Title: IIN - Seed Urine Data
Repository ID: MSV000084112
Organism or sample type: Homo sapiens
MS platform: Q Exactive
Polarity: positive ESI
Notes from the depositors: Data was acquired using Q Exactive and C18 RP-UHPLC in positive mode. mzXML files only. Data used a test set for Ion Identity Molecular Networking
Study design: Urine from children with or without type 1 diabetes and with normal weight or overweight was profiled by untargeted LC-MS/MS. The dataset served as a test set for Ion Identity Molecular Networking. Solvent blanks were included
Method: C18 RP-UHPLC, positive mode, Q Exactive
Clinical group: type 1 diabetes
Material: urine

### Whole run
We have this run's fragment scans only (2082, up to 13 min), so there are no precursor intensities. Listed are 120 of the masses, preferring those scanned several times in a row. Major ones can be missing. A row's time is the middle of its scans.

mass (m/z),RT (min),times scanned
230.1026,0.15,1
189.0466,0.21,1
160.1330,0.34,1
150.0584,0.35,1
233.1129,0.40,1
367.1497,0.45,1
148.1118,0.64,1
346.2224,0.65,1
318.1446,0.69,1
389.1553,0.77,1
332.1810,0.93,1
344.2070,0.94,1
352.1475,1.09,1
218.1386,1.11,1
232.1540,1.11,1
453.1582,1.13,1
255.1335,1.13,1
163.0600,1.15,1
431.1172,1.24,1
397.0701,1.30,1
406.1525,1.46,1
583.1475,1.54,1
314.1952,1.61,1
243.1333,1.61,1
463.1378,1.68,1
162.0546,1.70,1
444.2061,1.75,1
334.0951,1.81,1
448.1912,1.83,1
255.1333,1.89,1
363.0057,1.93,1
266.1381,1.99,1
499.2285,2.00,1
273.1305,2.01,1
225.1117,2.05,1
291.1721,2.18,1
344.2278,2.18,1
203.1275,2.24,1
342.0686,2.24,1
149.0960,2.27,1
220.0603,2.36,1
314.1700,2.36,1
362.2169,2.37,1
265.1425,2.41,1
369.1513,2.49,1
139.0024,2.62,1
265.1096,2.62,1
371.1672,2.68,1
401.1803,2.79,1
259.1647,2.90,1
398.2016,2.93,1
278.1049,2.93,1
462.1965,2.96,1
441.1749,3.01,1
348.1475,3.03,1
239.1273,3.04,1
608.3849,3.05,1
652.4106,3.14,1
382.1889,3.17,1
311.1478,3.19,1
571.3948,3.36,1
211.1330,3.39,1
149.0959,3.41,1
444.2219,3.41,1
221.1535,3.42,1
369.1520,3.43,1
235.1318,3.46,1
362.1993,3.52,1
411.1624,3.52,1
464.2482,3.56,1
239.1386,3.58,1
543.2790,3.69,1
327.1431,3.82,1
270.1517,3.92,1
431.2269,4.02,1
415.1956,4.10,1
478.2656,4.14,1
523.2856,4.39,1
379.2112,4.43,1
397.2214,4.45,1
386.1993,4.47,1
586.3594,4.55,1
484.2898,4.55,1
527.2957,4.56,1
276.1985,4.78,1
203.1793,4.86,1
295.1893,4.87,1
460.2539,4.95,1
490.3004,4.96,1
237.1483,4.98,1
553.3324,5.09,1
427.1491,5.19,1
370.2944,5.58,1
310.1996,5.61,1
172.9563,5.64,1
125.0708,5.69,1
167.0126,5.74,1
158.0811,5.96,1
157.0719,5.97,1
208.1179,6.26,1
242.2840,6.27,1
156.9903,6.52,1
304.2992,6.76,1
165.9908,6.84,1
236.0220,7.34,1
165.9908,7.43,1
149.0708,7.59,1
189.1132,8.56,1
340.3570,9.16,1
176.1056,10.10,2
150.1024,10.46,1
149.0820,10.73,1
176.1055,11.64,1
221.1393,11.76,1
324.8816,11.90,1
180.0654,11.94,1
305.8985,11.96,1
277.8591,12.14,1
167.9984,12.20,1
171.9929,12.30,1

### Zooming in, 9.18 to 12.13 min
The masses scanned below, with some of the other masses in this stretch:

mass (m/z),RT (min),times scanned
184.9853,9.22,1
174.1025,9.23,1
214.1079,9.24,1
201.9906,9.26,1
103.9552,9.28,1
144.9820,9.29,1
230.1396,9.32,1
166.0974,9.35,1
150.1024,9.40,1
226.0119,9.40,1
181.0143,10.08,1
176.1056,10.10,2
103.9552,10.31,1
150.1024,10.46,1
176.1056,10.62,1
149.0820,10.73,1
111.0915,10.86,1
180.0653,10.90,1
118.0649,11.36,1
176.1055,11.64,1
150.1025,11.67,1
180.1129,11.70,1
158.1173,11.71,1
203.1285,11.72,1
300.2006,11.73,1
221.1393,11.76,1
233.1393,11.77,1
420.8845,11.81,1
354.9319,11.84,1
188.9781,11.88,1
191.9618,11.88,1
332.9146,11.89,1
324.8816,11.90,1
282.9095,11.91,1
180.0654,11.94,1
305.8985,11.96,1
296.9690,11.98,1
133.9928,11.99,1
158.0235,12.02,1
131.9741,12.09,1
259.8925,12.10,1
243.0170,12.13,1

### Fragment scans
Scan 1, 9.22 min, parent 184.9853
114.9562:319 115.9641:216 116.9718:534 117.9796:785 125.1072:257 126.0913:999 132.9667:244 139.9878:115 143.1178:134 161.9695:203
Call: Likely inorganic or metal-containing ion. Estimated probability 0.80.

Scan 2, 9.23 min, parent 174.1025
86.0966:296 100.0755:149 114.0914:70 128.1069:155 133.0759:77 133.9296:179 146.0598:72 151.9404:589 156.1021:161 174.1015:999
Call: Best ion formula, uncertain: C10H12N3+. The call may need more than this one scan.

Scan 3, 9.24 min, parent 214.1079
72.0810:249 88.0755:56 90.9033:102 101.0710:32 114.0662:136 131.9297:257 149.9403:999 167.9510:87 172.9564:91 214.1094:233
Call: By mass alone: 88.0755 C4H10NO+, 72.0810 C4H10N+. No formula scored well. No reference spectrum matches.

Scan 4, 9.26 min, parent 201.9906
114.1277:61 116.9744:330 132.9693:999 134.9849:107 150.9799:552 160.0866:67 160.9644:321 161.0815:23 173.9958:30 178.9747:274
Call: Likely inorganic or metal-containing ion. Estimated probability 0.80.

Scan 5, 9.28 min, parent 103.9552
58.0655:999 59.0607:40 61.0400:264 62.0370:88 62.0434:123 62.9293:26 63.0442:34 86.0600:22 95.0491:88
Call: No formula scored well. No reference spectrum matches.

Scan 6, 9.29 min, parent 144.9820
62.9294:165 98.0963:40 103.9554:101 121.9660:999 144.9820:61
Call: Likely inorganic or metal-containing ion. Estimated probability 0.80.

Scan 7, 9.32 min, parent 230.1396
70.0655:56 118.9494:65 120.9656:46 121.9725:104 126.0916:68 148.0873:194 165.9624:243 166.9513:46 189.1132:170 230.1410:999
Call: Ion formula C12H16N5+; adduct and structure open. This ion alone may not settle the call.

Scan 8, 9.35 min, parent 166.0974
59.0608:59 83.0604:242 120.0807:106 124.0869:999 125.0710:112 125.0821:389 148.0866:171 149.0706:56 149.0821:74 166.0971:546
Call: Likely formula C8H11N3O ([M+H]+, ion C8H12N3O+). Estimated probability 0.88.
Fragment ions: 59.0608 C2H7N2+; 83.0604 C4H7N2+; 124.0869 C6H10N3+; 125.0710 C6H9N2O+; 148.0866 C8H10N3+; 149.0706 C8H9N2O+; 166.0971 C8H12N3O+ precursor
Chance of each structure for C8H11N3O [M+H]+: N-(2,5-dimethylpyrimidin-4-yl)acetamide, CC(=O)Nc1nc(C)ncc1C (in silico): 0.09; CC(=O)Nc1cnc(C)nc1C (in silico): 0.04; CC(=O)Nc1nc(C)cnc1C (in silico): 0.04; none of these: 0.83

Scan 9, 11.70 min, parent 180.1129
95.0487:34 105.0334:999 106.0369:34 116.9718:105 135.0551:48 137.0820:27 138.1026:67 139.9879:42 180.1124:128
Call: Best ion formula, uncertain: C9H14N3O+. Estimated probability 0.84.
Fragment ions: 105.0334 C7H5O+; 135.0551 C7H7N2O+; 138.1026 C7H12N3+; 180.1124 C9H14N3O+ precursor

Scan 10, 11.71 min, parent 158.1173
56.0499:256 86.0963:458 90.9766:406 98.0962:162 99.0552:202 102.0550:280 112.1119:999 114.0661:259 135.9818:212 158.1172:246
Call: Likely formula C8H15NO2 ([M+H]+, ion C8H16NO2+). Estimated probability 0.91.
Fragment ions: 56.0499 C3H6N+; 86.0963 C5H12N+; 98.0962 C6H12N+; 102.0550 C4H8NO2+; 112.1119 C7H14N+; 158.1172 C8H16NO2+ precursor

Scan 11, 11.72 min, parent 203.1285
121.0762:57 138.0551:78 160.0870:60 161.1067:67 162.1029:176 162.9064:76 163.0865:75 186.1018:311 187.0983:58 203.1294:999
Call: Ion formula C11H15N4+; adduct and structure open. Estimated probability 0.93.
Fragment ions: 121.0762 C7H9N2+; 160.0870 C9H10N3+; 161.1067 C10H13N2+; 162.1029 C9H12N3+; 186.1018 C11H12N3+; 187.0983 C10H11N4+; 203.1294 C11H15N4+ precursor

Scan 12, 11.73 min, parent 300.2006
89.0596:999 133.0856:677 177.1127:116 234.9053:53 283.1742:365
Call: Hexaethylene glycol, OCCOCCOCCOCCOCCOCCO or a close isomer (C12H26O7, [M+NH4]+). Estimated probability 0.94.
Fragment ions: 89.0596 C4H9O2+; 133.0856 C6H13O3+; 283.1742 C12H27O7+
Chance of each structure for C12H26O7 [M+NH4]+: Hexaethylene glycol, OCCOCCOCCOCCOCCOCCO: 0.47; none of these: 0.53

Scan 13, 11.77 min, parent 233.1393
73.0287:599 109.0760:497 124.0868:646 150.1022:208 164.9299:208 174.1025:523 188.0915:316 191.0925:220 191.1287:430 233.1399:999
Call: Ion formula C12H17N4O+; adduct and structure open. This ion alone may not settle the call. Estimated probability 0.91.
Fragment ions: 109.0760 C6H9N2+; 124.0868 C6H10N3+; 150.1022 C8H12N3+; 174.1025 C10H12N3+; 191.0925 C9H11N4O+; 191.1287 C10H15N4+; 233.1399 C12H17N4O+ precursor

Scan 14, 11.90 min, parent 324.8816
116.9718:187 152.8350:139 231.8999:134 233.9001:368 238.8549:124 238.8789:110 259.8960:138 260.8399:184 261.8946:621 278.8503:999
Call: Likely inorganic or metal-containing ion. Estimated probability 0.80.

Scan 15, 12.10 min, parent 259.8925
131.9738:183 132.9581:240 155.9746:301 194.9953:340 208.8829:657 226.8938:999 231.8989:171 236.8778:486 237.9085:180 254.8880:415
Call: Likely inorganic or metal-containing ion. Estimated probability 0.80.

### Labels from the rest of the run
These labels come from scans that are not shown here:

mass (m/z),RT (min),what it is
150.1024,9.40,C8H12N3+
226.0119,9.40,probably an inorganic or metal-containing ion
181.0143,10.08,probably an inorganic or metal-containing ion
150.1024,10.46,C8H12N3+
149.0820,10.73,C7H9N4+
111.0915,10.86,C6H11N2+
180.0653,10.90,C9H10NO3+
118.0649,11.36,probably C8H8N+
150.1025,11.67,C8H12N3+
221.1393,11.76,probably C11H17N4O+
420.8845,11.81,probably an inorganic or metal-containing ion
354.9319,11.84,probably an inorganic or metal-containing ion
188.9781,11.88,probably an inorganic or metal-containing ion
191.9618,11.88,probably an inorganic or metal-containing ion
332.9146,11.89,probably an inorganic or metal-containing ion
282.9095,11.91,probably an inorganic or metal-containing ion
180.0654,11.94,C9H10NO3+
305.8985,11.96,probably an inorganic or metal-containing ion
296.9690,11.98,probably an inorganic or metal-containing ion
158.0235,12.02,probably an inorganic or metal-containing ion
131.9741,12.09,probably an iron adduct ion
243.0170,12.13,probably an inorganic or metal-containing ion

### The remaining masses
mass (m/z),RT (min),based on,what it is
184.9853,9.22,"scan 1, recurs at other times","probably an inorganic or metal-containing ion (perhaps background, or a peak's tail)"
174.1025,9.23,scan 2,tentatively C10H12N3+
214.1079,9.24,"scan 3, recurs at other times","not assigned (perhaps background, or a peak's tail)"
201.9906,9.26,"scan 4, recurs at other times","probably an inorganic or metal-containing ion (perhaps background, or a peak's tail)"
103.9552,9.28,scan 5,not assigned
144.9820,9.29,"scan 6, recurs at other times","probably an inorganic or metal-containing ion (perhaps background, or a peak's tail)"
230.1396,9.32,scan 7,probably C12H16N5+
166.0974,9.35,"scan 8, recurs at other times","probably C8H11N3O [M+H]+ (perhaps background, or a peak's tail)"
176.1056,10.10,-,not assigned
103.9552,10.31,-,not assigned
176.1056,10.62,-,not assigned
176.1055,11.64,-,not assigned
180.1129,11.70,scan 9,tentatively C9H14N3O+
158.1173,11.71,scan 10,probably C8H15NO2 [M+H]+
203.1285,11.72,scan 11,C11H15N4+
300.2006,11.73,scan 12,"Hexaethylene glycol or an isomer, C12H26O7 [M+NH4]+, usually a lab contaminant"
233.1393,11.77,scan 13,probably C12H17N4O+
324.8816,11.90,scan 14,probably an inorganic or metal-containing ion
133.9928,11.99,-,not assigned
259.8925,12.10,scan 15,probably an inorganic or metal-containing ion